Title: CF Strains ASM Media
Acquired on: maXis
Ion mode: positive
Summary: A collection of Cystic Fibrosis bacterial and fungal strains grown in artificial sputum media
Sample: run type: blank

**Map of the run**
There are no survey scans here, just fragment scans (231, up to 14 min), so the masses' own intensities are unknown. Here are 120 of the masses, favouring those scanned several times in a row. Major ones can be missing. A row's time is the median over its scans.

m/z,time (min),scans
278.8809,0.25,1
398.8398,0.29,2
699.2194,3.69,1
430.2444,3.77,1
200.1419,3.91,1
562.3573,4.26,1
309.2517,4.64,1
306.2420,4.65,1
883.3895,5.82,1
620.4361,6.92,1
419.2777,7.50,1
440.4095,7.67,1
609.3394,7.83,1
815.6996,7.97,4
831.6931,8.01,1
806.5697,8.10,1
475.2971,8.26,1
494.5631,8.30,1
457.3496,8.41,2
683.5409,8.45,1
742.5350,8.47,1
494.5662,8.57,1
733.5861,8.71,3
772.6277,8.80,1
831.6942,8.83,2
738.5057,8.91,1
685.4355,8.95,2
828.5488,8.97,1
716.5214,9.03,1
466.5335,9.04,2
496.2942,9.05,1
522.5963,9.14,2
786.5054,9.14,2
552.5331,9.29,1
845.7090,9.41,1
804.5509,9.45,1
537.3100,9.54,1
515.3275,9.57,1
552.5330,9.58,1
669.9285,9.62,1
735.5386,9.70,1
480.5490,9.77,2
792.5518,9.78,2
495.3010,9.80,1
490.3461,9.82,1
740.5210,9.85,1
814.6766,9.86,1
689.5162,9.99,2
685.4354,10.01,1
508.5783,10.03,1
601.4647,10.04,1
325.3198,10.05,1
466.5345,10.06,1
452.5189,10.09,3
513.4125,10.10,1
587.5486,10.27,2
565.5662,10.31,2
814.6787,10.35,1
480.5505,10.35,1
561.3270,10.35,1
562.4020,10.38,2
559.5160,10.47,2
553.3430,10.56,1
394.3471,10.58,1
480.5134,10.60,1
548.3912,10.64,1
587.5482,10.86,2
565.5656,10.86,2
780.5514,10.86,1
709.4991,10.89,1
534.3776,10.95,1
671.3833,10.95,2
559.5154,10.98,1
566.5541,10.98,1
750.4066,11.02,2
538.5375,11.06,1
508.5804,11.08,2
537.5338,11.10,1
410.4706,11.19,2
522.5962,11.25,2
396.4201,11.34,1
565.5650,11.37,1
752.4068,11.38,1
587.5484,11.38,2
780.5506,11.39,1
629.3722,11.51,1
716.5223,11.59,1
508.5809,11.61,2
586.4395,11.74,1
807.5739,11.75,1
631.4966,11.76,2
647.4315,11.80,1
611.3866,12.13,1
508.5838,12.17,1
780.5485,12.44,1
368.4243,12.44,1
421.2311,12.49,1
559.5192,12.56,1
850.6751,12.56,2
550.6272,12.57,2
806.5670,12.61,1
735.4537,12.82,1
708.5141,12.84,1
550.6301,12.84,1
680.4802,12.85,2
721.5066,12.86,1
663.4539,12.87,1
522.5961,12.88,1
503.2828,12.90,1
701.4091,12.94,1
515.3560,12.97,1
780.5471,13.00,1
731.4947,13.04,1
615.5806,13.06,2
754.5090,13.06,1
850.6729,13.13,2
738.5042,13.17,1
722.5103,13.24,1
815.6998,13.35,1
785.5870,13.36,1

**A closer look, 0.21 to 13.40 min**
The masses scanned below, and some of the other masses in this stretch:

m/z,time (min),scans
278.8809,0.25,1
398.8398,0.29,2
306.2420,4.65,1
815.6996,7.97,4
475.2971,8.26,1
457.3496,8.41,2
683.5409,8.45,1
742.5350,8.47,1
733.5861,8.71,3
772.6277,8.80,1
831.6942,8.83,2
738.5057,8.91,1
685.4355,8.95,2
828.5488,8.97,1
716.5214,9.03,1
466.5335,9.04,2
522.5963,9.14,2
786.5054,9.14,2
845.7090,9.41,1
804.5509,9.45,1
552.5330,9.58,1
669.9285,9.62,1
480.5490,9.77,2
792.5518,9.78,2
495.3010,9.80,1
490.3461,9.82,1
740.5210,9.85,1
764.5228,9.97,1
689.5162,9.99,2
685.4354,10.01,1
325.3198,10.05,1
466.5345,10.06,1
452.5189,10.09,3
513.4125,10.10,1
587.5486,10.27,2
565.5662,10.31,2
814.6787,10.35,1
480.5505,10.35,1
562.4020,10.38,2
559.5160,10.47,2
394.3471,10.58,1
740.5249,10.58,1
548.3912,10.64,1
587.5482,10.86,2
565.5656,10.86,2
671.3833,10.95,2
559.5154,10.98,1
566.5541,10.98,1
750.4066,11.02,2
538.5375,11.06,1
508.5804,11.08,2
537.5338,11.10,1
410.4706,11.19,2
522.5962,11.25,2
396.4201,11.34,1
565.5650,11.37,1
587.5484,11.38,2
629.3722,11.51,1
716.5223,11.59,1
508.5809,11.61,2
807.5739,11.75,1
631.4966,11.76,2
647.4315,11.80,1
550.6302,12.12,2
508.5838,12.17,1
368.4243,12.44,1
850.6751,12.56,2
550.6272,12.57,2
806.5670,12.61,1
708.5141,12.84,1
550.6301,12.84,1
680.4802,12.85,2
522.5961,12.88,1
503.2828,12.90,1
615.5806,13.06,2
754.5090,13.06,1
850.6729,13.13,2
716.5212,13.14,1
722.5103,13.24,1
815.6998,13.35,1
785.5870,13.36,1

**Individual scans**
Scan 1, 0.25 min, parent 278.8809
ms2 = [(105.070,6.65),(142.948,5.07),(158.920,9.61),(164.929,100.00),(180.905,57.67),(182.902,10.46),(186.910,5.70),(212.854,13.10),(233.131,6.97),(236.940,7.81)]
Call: Reads as inorganic or metal-containing ion. Confidence 0.80.

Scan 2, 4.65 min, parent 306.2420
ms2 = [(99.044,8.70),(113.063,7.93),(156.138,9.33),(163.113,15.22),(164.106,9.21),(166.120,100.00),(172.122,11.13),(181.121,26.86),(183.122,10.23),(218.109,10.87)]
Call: Ion formula probably C19H32NO2+. Some main peaks are unassigned, so the spectrum may be mixed.

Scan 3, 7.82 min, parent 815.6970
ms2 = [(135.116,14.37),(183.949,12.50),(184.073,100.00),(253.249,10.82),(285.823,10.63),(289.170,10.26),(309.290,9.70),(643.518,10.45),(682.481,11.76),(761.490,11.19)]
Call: Lipid: SM 42:1;O2 (C47H95N2O6P, [M+H]+). Sum composition; the individual chains are not resolved.
Peaks:
  135.116: C10H15+
  184.073: C5H15NO4P+
  309.290: C19H37N2O+
  643.518: C36H72N2O5P+

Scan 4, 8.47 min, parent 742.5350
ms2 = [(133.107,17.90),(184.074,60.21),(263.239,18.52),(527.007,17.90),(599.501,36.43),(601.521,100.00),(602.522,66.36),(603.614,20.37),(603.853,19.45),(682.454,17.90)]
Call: The ion is C41H77NO8P+. Confidence 0.92. Likely class: Glycerophospholipids.
Peaks:
  184.074: C5H15NO4P+
  263.239: C18H31O+
  599.501: C39H67O4+
  601.521: C39H69O4+

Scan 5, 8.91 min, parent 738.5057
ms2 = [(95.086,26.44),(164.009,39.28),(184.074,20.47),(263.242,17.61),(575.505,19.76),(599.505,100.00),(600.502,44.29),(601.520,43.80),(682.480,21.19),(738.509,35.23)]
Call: Ion formula probably C41H73NO8P+. Confidence 0.57. Likely class: Glycerophospholipids.
Peaks:
  95.086: C7H11+
  164.009: C4H7NO4P+
  184.074: C5H15NO4P+
  575.505: C37H67O4+
  599.505: C39H67O4+
  600.502: C38H66NO4+
  601.520: C39H69O4+
  682.480: C38H69NO7P+
  738.509: C41H73NO8P+ precursor
Ranked candidates for C41H72NO8P [M+H]+:
  CCCCCC=CCC=CCCCCCCCC(=O)OCC(COP(=O)(O)NCC=O)OC(=O)CCCCCCCC=CCC=CCCCCC 18%
  something else 82%

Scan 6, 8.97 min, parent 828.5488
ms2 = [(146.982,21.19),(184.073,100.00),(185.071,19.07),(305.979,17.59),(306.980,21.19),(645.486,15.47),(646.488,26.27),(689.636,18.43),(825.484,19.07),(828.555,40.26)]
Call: The ion is C46H80NNaO8P+. Confidence 0.92. Likely class: Glycerophospholipids. Another ion of the same compound would help confirm this.
Peaks:
  146.982: C2H5NaO4P+
  828.555: C46H80NNaO8P+ precursor

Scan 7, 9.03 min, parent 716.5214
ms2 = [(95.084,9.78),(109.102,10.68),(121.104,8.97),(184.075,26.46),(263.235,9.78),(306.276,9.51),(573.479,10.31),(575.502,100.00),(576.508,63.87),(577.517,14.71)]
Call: The ion is C39H75NO8P+. Confidence 0.99. Likely class: Glycerophospholipids.
Peaks:
  109.102: C8H13+
  263.235: C18H31O+
  575.502: C37H67O4+
  576.508: C33H71NO4P+
  577.517: C37H69O4+

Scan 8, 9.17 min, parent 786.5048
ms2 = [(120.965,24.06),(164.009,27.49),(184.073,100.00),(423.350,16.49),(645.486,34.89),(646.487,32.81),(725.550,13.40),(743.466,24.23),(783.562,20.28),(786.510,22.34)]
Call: Ion formula probably C43H74NNaO8P+. Confidence 0.86. Likely class: Glycerophospholipids. Another ion of the same compound would help confirm this.
Peaks:
  646.487: C42H64NO4+
  743.466: C41H69NaO8P+
  786.510: C43H74NNaO8P+ precursor

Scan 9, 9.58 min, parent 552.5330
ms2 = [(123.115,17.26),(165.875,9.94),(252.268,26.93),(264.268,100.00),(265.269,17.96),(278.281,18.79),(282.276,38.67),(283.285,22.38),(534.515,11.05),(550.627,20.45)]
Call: ceramide; Cer 18:1;O2/17:0; C35H69NO3; [M+H]+. Double-bond positions are not determined.
Peaks:
  252.268: C17H34N+
  264.268: C18H34N+

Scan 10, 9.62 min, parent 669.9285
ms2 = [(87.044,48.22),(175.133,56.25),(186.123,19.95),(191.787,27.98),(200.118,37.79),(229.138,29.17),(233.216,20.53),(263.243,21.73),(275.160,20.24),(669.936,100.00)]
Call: Small ions: 87.044 C4H7O2+. No formula scored well. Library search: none.

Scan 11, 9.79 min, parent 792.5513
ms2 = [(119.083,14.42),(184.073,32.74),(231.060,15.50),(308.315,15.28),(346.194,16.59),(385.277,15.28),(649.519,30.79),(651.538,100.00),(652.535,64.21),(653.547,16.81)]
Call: Ion formula probably C45H79NO8P+. Confidence 0.74. Likely class: Glycerophospholipids.
Peaks:
  184.073: C5H15NO4P+
  651.538: C43H71O4+

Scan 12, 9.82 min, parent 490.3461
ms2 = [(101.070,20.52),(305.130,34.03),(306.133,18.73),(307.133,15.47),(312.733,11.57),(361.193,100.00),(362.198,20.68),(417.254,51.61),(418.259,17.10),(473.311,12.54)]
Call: Ion formula probably C29H49NO3P+. Another ion of the same compound would help confirm this. Confidence 0.86.
Peaks:
  305.130: C17H22O3P+
  361.193: C21H30O3P+
  417.254: C25H38O3P+

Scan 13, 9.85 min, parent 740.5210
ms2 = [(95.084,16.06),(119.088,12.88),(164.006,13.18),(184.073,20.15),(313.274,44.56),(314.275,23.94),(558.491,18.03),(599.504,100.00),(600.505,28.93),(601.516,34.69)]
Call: The ion is C41H75NO8P+. Confidence 0.99. Likely class: Glycerophospholipids.
Peaks:
  184.073: C5H15NO4P+
  313.274: C19H37O3+
  558.491: C36H64NO3+
  599.504: C39H67O4+

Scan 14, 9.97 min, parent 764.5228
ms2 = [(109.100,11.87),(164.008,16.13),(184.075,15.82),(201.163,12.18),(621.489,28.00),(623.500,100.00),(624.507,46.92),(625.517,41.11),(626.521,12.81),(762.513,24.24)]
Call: Ion formula probably C43H75NO8P+. Confidence 0.84.
Peaks:
  109.100: C8H13+
  184.075: C12H10NO+
  201.163: C15H21+
  625.517: C41H69O4+

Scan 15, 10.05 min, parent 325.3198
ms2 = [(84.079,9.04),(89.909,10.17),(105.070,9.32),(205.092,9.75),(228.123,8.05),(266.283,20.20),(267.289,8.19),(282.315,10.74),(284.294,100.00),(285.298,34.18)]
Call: Precursor loses HNCO to 282.315. Small ions: 105.070 C8H9+. No formula scored well. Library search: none.

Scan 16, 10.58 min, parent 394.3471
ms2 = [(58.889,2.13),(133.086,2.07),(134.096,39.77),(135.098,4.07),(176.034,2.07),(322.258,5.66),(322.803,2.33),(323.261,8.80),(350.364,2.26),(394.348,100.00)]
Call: C28H44N+; most likely C28H43N as [M+H]+. No structure assigned. Confidence 0.99. Likely class: Benzene and substituted derivatives.
Peaks:
  134.096: C9H12N+
  394.348: C28H44N+ precursor

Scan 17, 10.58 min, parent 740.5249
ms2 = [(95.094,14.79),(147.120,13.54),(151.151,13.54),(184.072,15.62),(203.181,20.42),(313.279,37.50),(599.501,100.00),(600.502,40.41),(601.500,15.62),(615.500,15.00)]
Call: The ion is C41H75NO8P+. Confidence 1.00. Likely class: Glycerophospholipids.
Peaks:
  184.072: C5H15NO4P+
  203.181: C15H23+
  599.501: C39H67O4+
  615.500: C39H67O5+

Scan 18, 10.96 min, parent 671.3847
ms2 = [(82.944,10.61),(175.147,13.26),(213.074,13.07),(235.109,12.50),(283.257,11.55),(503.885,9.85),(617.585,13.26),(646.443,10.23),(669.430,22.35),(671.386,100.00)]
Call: No formula scored well. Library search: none.

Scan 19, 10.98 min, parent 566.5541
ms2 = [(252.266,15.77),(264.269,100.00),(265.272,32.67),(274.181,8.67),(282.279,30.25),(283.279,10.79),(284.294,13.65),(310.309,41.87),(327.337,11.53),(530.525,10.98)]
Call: Fragments are those of a ceramide. Mass fits Cer 18:1;O2/18:0, C36H71NO3, as [M+H]+.
Peaks:
  264.269: C18H34N+
  282.279: C18H36NO+
  284.294: C18H38NO+
  310.309: C20H40NO+
  530.525: C36H68NO+

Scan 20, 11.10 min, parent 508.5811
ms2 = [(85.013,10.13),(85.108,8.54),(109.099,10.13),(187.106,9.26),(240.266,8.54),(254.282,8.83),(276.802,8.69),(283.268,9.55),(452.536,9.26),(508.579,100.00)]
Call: Ion formula probably C35H74N+. A better scan would help confirm this.

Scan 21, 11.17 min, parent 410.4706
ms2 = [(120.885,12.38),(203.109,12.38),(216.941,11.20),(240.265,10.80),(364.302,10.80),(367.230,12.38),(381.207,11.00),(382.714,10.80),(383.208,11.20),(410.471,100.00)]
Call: Ion formula probably C28H60N+. A better scan would help confirm this.

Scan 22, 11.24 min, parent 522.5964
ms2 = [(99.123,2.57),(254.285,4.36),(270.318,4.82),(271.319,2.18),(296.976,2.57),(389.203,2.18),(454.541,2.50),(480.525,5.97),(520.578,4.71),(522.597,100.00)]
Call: Ion formula probably C36H76N+.

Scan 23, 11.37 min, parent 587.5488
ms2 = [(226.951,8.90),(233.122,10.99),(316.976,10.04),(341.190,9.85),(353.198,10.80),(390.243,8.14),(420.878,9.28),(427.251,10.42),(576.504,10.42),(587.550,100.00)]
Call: Ion formula probably C36H72N2NaO2+. Another ion of the same compound would help confirm this.

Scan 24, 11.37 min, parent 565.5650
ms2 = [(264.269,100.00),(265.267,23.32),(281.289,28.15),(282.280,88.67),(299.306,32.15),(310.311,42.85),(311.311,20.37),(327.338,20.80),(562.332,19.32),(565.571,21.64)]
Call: Tentatively N-[2-(hexadecanoylamino)ethyl]octadecanamide, CCCCCCCCCCCCCCCCCC(=O)NCCNC(=O)CCCCCCCCCCCCCCC or a related isomer (C36H72N2O2, [M+H]+). A better scan would help confirm this. Confidence 0.60.
Peaks:
  264.269: C18H34N+
  282.280: C18H36NO+
  299.306: C18H39N2O+
  310.311: C20H40NO+
  327.338: C20H43N2O+
  565.571: C36H73N2O2+ precursor

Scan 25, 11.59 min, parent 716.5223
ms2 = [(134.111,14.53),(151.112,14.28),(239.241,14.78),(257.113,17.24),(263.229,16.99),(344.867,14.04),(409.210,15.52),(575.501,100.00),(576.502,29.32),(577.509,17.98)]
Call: Fragments are those of a phosphatidylethanolamine. Mass fits PE 34:2, C39H74NO8P, as [M+H]+.
Peaks:
  151.112: C10H15O+
  575.501: C37H67O4+

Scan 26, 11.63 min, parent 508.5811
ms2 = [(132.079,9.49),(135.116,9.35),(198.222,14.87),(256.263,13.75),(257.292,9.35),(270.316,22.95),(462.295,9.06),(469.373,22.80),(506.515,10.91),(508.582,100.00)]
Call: Ion formula probably C35H74N+.

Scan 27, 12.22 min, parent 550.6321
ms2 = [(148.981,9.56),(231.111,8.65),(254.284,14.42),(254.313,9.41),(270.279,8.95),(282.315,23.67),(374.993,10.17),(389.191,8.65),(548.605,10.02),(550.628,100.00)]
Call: Ion formula probably C38H80N+. A better scan would help confirm this.

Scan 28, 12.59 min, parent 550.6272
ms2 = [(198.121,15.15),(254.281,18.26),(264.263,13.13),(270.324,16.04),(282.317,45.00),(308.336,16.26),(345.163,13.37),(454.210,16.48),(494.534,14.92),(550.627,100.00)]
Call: Ion formula probably C38H80N+. Some main peaks are unassigned, so the spectrum may be mixed.

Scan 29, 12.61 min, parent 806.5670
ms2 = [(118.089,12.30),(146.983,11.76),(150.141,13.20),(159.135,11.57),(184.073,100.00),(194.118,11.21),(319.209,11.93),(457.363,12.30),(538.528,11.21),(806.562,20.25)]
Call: Probably PC 38:6, C46H80NO8P, as [M+H]+. Confidence 0.74.
Peaks:
  146.983: C4H4O4P+
  184.073: C5H15NO4P+
  194.118: C11H16NO2+
  806.562: C46H81NO8P+ precursor

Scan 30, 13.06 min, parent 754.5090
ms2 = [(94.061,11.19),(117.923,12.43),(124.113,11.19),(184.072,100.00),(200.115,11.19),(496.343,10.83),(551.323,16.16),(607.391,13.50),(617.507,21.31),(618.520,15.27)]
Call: Small ions: 124.113 C8H14N+. No formula scored well. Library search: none.

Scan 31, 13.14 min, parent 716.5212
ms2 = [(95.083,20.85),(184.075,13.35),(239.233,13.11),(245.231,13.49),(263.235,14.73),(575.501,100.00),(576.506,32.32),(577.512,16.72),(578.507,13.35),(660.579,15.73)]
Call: The ion is C39H75NO8P+. Confidence 1.00. Likely class: Glycerophospholipids.
Peaks:
  184.075: C12H10NO+
  263.235: C18H31O+
  575.501: C37H67O4+

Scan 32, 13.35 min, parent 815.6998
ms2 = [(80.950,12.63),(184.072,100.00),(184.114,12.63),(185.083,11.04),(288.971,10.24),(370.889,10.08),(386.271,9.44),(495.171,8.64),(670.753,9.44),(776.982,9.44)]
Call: Lipid: SM 42:1;O2 (C47H95N2O6P, [M+H]+). Only the total of carbons and double bonds is known.
Peaks:
  184.072: C5H15NO4P+
  386.271: C24H36NO3+

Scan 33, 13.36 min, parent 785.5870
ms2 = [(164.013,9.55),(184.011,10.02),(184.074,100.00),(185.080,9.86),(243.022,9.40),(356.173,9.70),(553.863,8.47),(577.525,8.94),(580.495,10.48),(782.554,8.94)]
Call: Ion formula probably C44H83NO8P+. What was isolated is the M+1 isotope of that ion. Confidence 0.59.

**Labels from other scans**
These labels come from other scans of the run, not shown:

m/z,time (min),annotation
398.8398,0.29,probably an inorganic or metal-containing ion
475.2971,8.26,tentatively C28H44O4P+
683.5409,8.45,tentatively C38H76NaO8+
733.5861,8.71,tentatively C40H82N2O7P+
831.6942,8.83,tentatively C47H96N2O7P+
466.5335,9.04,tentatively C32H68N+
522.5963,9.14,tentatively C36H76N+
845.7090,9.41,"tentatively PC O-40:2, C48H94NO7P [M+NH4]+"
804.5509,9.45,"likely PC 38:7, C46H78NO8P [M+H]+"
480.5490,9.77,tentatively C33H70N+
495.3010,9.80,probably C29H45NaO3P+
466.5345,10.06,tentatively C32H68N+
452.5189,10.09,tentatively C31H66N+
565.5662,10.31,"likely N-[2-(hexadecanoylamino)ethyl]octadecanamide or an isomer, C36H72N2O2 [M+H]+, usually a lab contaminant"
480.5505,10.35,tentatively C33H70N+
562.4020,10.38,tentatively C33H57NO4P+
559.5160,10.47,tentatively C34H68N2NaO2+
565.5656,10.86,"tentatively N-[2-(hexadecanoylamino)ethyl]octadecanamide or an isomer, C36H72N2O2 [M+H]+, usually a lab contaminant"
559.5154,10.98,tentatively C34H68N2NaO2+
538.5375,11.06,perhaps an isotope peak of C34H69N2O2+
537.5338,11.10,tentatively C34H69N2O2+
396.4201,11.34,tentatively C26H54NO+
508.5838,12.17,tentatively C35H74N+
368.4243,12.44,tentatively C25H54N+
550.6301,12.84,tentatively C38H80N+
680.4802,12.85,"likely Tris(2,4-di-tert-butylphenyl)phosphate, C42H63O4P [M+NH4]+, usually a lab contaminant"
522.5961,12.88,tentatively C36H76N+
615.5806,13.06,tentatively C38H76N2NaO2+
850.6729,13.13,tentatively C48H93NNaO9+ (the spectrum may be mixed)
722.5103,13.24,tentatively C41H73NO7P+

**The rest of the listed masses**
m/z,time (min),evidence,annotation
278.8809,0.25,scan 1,probably an inorganic or metal-containing ion
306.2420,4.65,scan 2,tentatively C19H32NO2+ (the spectrum may be mixed)
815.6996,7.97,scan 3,"SM 42:1;O2, C47H95N2O6P [M+H]+"
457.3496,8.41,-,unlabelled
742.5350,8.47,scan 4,C41H77NO8P+
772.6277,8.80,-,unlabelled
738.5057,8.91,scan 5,tentatively C41H73NO8P+
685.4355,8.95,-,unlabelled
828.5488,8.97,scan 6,probably C46H80NNaO8P+
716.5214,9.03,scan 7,C39H75NO8P+
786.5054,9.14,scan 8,tentatively C43H74NNaO8P+
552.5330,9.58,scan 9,"Cer 18:1;O2/17:0, C35H69NO3 [M+H]+"
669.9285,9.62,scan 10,unlabelled
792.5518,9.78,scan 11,tentatively C45H79NO8P+
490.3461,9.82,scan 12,tentatively C29H49NO3P+
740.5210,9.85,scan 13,C41H75NO8P+
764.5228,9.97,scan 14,tentatively C43H75NO8P+
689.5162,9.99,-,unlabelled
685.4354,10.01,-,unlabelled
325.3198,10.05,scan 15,unlabelled
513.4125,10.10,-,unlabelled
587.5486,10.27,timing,"probably [M+Na]+ of the molecule that gives 565.5662 (likely N-[2-(hexadecanoylamino)ethyl]octadecanamide or an isomer), usually a lab contaminant"
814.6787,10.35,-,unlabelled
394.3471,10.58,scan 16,probably C28H43N [M+H]+
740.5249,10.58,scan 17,C41H75NO8P+
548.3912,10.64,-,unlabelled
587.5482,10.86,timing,"probably [M+Na]+ of the molecule that gives 565.5656 (tentatively N-[2-(hexadecanoylamino)ethyl]octadecanamide or an isomer), usually a lab contaminant"
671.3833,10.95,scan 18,unlabelled
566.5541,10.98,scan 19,"Cer 18:1;O2/18:0, C36H71NO3 [M+H]+"
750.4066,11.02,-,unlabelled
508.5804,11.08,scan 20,tentatively C35H74N+
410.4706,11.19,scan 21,tentatively C28H60N+
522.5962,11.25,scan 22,tentatively C36H76N+
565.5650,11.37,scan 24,"tentatively N-[2-(hexadecanoylamino)ethyl]octadecanamide or an isomer, C36H72N2O2 [M+H]+, usually a lab contaminant"
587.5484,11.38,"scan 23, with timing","probably [M+Na]+ of the molecule that gives 565.5650 (tentatively N-[2-(hexadecanoylamino)ethyl]octadecanamide or an isomer), usually a lab contaminant"
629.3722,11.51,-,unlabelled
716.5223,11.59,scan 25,"PE 34:2, C39H74NO8P [M+H]+"
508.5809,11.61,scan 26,tentatively C35H74N+
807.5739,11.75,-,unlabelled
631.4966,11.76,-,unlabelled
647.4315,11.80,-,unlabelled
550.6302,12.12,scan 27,tentatively C38H80N+
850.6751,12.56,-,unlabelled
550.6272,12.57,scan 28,tentatively C38H80N+ (the spectrum may be mixed)
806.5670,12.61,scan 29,"likely PC 38:6, C46H80NO8P [M+H]+"
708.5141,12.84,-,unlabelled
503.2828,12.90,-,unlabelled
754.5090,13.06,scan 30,unlabelled
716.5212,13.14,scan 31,C39H75NO8P+
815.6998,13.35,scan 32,"SM 42:1;O2, C47H95N2O6P [M+H]+"
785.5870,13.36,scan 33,perhaps an isotope peak of C44H83NO8P+

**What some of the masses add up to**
- At 10.31 min, 2 masses probably come from one molecule, likely N-[2-(hexadecanoylamino)ethyl]octadecanamide or an isomer (C36H72N2O2), usually a lab contaminant: 565.5662 [M+H]+ and 587.5486 [M+Na]+.
- At 10.86 min, 2 masses probably come from one molecule, tentatively N-[2-(hexadecanoylamino)ethyl]octadecanamide or an isomer (C36H72N2O2), usually a lab contaminant: 565.5656 [M+H]+ and 587.5482 [M+Na]+.
- At 11.37 min, 2 masses probably come from one molecule, tentatively N-[2-(hexadecanoylamino)ethyl]octadecanamide or an isomer (C36H72N2O2), usually a lab contaminant: 565.5650 [M+H]+ and 587.5484 [M+Na]+.